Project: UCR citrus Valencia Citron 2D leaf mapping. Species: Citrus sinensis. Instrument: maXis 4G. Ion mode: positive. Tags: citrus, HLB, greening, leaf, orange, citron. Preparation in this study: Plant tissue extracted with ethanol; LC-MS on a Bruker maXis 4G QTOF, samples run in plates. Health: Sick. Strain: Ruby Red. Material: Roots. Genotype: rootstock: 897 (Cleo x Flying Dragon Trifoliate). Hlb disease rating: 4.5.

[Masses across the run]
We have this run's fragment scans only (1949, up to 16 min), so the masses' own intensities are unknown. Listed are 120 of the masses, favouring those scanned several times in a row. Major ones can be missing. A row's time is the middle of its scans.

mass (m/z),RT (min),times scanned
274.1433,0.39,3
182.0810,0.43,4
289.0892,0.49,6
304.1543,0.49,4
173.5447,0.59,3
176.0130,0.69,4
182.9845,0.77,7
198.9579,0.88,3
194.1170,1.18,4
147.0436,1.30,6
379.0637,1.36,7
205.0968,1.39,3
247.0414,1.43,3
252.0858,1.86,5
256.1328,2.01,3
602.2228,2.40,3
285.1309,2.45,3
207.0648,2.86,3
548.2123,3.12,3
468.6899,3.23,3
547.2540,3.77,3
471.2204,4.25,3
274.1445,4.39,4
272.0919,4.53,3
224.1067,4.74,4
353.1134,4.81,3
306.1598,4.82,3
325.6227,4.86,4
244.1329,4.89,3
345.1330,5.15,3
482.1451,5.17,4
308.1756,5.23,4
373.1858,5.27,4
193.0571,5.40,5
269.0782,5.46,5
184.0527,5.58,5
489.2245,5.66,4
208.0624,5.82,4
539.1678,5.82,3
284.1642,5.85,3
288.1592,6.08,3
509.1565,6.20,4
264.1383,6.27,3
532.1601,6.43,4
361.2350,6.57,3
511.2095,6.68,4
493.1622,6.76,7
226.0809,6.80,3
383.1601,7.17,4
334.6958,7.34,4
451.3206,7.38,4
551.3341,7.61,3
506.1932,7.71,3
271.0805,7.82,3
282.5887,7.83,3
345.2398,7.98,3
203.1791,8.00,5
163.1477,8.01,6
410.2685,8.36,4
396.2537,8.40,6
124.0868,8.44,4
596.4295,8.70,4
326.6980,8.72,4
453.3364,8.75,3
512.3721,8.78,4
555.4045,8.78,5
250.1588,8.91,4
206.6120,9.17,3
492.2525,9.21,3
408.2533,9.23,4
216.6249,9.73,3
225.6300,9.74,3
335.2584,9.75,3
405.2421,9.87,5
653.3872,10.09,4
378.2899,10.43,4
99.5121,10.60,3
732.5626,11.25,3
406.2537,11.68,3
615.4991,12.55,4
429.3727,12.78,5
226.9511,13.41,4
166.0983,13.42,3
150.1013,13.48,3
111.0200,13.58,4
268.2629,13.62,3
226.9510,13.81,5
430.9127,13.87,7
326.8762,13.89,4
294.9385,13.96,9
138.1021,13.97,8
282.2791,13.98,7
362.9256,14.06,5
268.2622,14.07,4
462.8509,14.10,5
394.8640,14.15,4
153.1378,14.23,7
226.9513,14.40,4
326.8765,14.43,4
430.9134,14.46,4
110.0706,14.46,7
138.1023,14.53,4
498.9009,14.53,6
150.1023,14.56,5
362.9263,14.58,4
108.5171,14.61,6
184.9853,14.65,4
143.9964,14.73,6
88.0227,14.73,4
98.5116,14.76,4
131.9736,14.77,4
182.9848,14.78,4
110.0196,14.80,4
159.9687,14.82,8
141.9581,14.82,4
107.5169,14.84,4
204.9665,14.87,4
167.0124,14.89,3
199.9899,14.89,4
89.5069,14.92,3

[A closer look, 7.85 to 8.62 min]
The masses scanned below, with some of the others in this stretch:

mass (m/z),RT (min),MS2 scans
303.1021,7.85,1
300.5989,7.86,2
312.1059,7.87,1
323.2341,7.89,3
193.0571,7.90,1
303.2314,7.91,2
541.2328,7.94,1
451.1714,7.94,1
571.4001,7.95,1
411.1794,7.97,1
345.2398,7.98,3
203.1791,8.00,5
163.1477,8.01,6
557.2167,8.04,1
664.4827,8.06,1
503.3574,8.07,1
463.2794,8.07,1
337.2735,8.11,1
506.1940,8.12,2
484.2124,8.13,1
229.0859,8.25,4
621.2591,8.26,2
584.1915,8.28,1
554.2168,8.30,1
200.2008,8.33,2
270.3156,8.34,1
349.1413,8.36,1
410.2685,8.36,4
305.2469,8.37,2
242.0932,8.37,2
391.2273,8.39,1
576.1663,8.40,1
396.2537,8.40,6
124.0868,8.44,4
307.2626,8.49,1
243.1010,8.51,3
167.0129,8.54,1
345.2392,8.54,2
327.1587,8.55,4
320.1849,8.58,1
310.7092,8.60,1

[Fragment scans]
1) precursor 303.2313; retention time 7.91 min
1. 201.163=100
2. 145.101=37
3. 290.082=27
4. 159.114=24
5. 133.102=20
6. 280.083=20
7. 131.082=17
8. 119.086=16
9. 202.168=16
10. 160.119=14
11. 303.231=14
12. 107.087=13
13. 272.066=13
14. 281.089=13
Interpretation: Composition C20H31O2+; not identified further. Some main peaks are unassigned, so the spectrum may be mixed.

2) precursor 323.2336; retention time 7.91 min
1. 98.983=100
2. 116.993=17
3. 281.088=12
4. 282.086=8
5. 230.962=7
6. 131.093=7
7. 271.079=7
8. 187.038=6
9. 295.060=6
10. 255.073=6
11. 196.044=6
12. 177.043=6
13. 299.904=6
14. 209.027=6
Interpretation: Tentative composition C16H36O4P+. Confidence 0.87. Class: Organic phosphoric acids and derivatives.
Peaks:
  98.983: H4O4P+
Chance of each structure for C16H35O4P [M+H]+:
  Bis(2-ethylhexyl) phosphate, CCCCC(CC)COP(=O)(O)OCC(CC)CCCC (0.25)
  something else (0.75)

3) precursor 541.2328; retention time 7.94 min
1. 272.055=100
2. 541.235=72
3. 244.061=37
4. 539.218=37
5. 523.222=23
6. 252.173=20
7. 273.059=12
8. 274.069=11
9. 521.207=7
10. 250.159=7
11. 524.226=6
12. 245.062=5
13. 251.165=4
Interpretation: Losses from the precursor: H2O to 523.222. Candidate ion formulas, none certain: C32H33N2O6+, score 0.67; C24H37N4O8S+, score 0.09. Top candidate: [M+H]+ of C32H32N2O6. Assuming C32H33N2O6+: assigned product ions: 523.222 C32H31N2O5+, 274.069 C14H12NO5+, 272.055 C14H10NO5+, 252.173 C18H22N+, 251.165 C15H23O3+, 250.159 C18H20N+, 244.061 C13H10NO4+.

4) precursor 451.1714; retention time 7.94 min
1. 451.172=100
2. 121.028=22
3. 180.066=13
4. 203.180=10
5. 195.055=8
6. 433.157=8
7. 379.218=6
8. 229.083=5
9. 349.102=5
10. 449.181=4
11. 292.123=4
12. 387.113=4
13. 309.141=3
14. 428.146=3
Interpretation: Not annotated.

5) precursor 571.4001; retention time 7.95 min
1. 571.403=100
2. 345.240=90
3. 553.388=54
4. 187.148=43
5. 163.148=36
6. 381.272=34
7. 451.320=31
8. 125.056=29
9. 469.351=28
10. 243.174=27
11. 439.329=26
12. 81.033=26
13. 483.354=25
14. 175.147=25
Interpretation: Tentative composition C35H55O6+. Confidence 0.82.
Peaks:
  571.403: C35H55O6+ precursor
  553.388: C35H53O5+ loss of H2O
  469.351: C27H49O6+
  451.320: C30H43O3+
  345.240: C22H33O3+
  243.174: C17H23O+
  187.148: C14H19+
  175.147: C13H19+
  163.148: C12H19+
  81.033: C5H5O+

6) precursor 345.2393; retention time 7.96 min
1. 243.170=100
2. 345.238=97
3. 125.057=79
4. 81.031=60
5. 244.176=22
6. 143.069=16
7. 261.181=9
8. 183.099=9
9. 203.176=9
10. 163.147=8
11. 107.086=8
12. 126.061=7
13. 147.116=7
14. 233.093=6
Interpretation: C20H34NaO3+; most likely C20H34O3 as [M+Na]+. No structure assigned. Confidence 0.83.
Peaks:
  345.238: C20H34NaO3+ precursor
  261.181: C15H26NaO2+ loss of C5H8O
  243.170: C15H24NaO+
  183.099: C8H16NaO3+
  163.147: C12H19+
  147.116: C11H15+
  125.057: C5H10NaO2+
  107.086: C8H11+
  81.031: C3H6NaO+
Chance of each structure for C20H34O3 [M+Na]+:
  CC(C)CC(=O)OC1CC2(C)OC(C)(C)C1CC1C(C)CCC12 (0.11)
  CC1=CCC2(C)CCC(O)(C(C)C)C2C(OC(=O)CC(C)C)C1 (0.05)
  CCC(C)C(=O)OC(C)(C)C12CC3CC(C1)C(C(C)(C)O)(C3)C2 (0.04)
  something else (0.80)

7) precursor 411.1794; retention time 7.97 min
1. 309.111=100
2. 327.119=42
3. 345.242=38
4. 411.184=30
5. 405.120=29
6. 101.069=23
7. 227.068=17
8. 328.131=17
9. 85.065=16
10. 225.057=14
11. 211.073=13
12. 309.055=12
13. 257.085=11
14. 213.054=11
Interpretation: Tentative composition C24H27O6+. Some main peaks are unassigned, so the spectrum may be mixed.

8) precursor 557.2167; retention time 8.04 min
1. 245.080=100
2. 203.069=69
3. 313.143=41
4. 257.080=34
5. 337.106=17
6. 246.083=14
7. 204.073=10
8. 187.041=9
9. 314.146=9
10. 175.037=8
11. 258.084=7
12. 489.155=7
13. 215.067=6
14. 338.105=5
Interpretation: C33H33O8+; most likely C33H32O8 as [M+H]+. No structure assigned. Confidence 0.96. Class: Coumarins and derivatives.
Peaks:
  489.155: C28H25O8+ loss of C5H8
  337.106: C20H17O5+
  313.143: C19H21O4+
  257.080: C15H13O4+
  245.080: C14H13O4+
  203.069: C12H11O3+
Chance of each structure for C33H32O8 [M+H]+:
  C=CC(C)(C)c1c2c(c(OC3c4c(ccc5ccc(=O)oc45)OC(C)(C)C3O)c3ccc(=O)oc13)C=CC(C)(C)O2 (0.18)
  something else (0.82)

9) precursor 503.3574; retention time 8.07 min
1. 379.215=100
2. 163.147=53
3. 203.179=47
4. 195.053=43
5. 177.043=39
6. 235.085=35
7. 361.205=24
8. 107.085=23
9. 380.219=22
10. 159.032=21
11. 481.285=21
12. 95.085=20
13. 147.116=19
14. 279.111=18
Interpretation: Not annotated.

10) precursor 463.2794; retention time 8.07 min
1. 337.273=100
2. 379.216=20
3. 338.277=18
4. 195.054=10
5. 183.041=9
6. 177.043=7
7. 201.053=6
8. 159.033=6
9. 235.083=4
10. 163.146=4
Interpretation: C23H44O7P+; most likely C23H43O7P as [M+H]+. No structure assigned. Confidence 0.91. Class: Glycerophospholipids. This scan alone may not settle the call.
Peaks:
  337.273: C21H37O3+
  183.041: C5H12O5P+
Chance of each structure for C23H43O7P [M+H]+:
  CCCCCC=CCC=CCCCCCCCC(=O)OCC(O)COP(=O)(O)OCC (0.45)
  CCCCCC=CCC=CCCCCCCCC(=O)OCC(O)COP(=O)(OC)OC (in silico) (0.04)
  CCCCCC=CCC=CCCCCCCCC(=O)OC(CO)COP(=O)(O)OCC (in silico) (0.03)
  something else (0.48)

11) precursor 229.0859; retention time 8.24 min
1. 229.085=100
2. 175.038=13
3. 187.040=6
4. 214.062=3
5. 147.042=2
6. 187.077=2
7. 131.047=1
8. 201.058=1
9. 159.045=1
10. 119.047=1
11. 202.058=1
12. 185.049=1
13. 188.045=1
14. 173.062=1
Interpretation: C14H13O3+; most likely C14H12O3 as [M+H]+. No structure assigned. This scan alone may not settle the call. Confidence 0.91.
Peaks:
  229.085: C14H13O3+ precursor
  187.040: C11H7O3+ loss of C3H6
  175.038: C10H7O3+ loss of C4H6
  159.045: C10H7O2+ loss of C4H6O
Chance of each structure for C14H12O3 [M+H]+:
  Seselin, CC1(C)C=Cc2c(ccc3ccc(=O)oc23)O1 (0.17)
  Xanthyletin, CC1(C)C=Cc2cc3ccc(=O)oc3cc2O1 (0.10)
  something else (0.73)

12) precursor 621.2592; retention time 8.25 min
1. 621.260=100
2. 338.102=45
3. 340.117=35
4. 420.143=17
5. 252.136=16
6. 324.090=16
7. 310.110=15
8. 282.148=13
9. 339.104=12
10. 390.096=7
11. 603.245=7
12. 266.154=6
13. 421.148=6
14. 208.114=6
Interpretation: Losses from the precursor: H2O to 603.245. Candidate ion formulas, none certain: C37H37N2O7+, score 0.21.

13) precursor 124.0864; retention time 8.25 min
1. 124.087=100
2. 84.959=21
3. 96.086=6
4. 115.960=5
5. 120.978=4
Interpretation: Tentative composition C6H10N3+. This scan alone may not settle the call.

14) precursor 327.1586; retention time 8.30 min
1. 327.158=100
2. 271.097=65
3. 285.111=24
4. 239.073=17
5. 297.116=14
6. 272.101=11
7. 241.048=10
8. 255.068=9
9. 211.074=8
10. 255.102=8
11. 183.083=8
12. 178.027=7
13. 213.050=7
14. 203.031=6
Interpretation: Tentative composition C20H23O4+. Confidence 0.84.
Peaks:
  327.158: C20H23O4+ precursor
  285.111: C17H17O4+ loss of C3H6
  271.097: C16H15O4+ loss of C4H8
  255.102: C16H15O3+ loss of C4H8O
  241.048: C14H9O4+ loss of C6H14
  211.074: C14H11O2+

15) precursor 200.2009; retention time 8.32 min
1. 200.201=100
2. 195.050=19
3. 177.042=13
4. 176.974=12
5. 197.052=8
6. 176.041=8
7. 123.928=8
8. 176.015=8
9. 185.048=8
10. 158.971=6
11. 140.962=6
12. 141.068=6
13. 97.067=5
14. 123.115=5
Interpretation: Tentative composition C12H26NO+. This scan alone may not settle the call.

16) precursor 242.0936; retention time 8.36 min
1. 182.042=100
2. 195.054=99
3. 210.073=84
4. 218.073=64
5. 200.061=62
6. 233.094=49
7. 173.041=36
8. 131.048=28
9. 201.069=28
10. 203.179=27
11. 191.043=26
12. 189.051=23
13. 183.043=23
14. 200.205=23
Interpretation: No annotation.

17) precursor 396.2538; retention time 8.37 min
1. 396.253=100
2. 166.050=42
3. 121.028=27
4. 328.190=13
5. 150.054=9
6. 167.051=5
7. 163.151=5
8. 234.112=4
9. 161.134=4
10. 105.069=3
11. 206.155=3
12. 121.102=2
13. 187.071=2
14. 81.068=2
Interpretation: Tentative composition C25H34NO3+. Confidence 0.89.
Peaks:
  396.253: C25H34NO3+ precursor
  328.190: C20H26NO3+ loss of C5H8
  234.112: C13H16NO3+
  206.155: C13H20NO+
  166.050: C8H8NO3+
  161.134: C12H17+
  150.054: C8H8NO2+
  121.102: C9H13+
  121.028: C7H5O2+
  105.069: C8H9+
  81.068: C6H9+

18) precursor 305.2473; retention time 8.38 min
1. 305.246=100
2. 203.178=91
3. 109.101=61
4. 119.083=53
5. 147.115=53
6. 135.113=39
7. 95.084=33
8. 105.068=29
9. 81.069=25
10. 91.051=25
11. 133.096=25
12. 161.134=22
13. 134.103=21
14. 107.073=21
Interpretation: Composition C20H33O2+; not identified further. Some main peaks are unassigned, so the spectrum may be mixed.

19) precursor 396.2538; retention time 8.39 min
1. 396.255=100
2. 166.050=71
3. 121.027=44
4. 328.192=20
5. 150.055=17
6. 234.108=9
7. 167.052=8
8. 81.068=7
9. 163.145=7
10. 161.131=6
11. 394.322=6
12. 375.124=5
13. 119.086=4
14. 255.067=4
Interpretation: Tentative composition C25H34NO3+. Confidence 0.89.
Peaks:
  396.255: C25H34NO3+ precursor
  328.192: C20H26NO3+ loss of C5H8
  166.050: C8H8NO3+
  161.131: C12H17+
  150.055: C8H8NO2+
  121.027: C7H5O2+
  119.086: C9H11+
  81.068: C6H9+

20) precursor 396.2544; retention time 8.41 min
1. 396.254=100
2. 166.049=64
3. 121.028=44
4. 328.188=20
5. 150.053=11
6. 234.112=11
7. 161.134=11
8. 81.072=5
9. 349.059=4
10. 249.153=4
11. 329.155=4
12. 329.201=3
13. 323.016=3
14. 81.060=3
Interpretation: Tentative composition C25H34NO3+. Confidence 0.89.
Peaks:
  396.254: C25H34NO3+ precursor
  328.188: C20H26NO3+ loss of C5H8
  234.112: C13H16NO3+
  166.049: C8H8NO3+
  121.028: C7H5O2+

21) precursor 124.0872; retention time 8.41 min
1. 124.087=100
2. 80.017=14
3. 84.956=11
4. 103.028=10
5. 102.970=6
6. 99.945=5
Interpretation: Tentative composition C6H10N3+.

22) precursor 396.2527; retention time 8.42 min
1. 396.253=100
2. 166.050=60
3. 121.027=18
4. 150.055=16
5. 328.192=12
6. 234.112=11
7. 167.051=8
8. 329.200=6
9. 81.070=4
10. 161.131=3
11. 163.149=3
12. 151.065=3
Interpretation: Tentative composition C25H34NO3+. Confidence 0.89.
Peaks:
  396.253: C25H34NO3+ precursor
  328.192: C20H26NO3+ loss of C5H8
  234.112: C13H16NO3+
  166.050: C8H8NO3+
  163.149: C12H19+
  161.131: C12H17+
  150.055: C8H8NO2+
  121.027: C7H5O2+
  81.070: C6H9+

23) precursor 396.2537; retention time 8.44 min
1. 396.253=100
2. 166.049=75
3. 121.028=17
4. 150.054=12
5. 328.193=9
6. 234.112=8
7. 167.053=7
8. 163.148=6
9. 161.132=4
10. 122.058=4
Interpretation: Tentative composition C25H34NO3+. Confidence 0.89.
Peaks:
  396.253: C25H34NO3+ precursor
  328.193: C20H26NO3+ loss of C5H8
  234.112: C13H16NO3+
  166.049: C8H8NO3+
  163.148: C12H19+
  161.132: C12H17+
  150.054: C8H8NO2+
  121.028: C7H5O2+

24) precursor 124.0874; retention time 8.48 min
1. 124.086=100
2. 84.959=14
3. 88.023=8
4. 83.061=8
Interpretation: Composition C6H10N3+; not identified further.

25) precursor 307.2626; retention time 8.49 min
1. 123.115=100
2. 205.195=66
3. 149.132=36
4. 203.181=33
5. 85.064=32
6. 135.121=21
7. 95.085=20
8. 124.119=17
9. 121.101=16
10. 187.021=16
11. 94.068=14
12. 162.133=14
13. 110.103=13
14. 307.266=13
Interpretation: Composition C20H35O2+; not identified further. Confidence 0.93.
Peaks:
  307.266: C20H35O2+ precursor
  205.195: C15H25+
  149.132: C11H17+
  123.115: C9H15+
  121.101: C9H13+
  95.085: C7H11+
  85.064: C5H9O+
Chance of each structure:
  2-[(6E)-3,7,11-trimethyldodeca-1,6,10-trien-3-yl]oxyoxane, C=CC(C)(CCC=C(C)CCC=C(C)C)OC1CCCCO1 as [M+H]+ (0.04)
  2-[(2E,6E)-3,7,11-trimethyldodeca-2,6,10-trienoxy]oxane, CC(C)=CCCC(C)=CCCC(C)=CCOC1CCCCO1 as [M+H]+ (0.03)
  7-Labdene-13,14,15-triol, CC1=CCC2C(C)(C)CCCC2(C)C1CCC(C)(O)C(O)CO as [M+H-H2O]+ (0.03)
  something else (0.90)

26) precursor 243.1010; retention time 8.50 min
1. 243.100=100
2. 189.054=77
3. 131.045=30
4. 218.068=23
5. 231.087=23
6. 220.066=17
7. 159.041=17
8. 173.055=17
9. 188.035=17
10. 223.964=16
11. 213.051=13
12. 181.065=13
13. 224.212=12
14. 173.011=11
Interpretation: Tentative composition C15H15O3+.

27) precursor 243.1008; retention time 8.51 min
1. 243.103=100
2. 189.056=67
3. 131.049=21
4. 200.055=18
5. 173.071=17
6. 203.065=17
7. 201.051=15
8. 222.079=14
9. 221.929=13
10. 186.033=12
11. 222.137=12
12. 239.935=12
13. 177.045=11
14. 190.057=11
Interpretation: Tentative composition C15H15O3+.

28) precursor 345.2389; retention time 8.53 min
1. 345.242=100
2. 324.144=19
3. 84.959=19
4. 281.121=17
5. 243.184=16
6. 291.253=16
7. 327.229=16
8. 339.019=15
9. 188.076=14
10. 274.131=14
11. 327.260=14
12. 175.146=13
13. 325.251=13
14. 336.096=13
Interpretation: Tentative composition C22H33O3+. This scan alone may not settle the call. Some main peaks are unassigned, so the spectrum may be mixed.

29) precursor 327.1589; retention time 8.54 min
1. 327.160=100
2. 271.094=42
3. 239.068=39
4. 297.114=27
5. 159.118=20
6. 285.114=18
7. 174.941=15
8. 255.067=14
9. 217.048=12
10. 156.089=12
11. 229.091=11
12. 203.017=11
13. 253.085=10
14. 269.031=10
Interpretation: Composition C20H23O4+; not identified further.

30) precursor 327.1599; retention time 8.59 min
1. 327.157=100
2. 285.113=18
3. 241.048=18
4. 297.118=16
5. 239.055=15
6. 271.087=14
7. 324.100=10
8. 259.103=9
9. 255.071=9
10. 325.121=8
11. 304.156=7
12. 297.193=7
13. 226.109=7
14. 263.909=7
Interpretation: Tentative composition C20H23O4+.

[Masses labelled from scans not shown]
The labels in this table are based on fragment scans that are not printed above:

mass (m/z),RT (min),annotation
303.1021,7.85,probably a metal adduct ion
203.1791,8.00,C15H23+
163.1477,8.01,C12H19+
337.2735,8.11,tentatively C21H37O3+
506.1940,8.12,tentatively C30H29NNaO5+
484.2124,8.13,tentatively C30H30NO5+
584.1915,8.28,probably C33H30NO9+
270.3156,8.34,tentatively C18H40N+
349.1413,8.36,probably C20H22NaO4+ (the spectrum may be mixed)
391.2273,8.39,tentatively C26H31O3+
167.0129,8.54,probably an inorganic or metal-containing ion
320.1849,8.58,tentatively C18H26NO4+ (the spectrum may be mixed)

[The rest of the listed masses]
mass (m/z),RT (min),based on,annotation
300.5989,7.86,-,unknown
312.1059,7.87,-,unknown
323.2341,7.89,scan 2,tentatively C16H36O4P+
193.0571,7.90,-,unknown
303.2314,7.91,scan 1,probably C20H31O2+ (the spectrum may be mixed)
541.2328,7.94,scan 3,unknown
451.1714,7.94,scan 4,unknown
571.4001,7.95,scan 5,tentatively C35H55O6+
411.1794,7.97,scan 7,tentatively C24H27O6+ (the spectrum may be mixed)
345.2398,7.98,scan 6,probably C20H34O3 [M+Na]+
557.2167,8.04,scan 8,probably C33H32O8 [M+H]+
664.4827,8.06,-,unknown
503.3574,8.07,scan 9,unknown
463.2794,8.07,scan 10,probably C23H43O7P [M+H]+
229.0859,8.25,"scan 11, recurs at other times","probably C14H12O3 [M+H]+ (perhaps background, or a peak's tail)"
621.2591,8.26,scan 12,unknown
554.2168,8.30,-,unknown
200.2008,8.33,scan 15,tentatively C12H26NO+
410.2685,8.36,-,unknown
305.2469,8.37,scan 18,probably C20H33O2+ (the spectrum may be mixed)
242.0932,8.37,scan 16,unknown
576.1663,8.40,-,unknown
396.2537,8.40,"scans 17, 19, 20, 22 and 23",tentatively C25H34NO3+
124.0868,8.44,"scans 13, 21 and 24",tentatively C6H10N3+
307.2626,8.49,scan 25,C20H35O2+
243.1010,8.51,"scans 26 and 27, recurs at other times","tentatively C15H15O3+ (perhaps background, or a peak's tail)"
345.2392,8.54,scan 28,tentatively C22H33O3+ (the spectrum may be mixed)
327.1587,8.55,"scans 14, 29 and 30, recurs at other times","tentatively C20H23O4+ (perhaps background, or a peak's tail)"
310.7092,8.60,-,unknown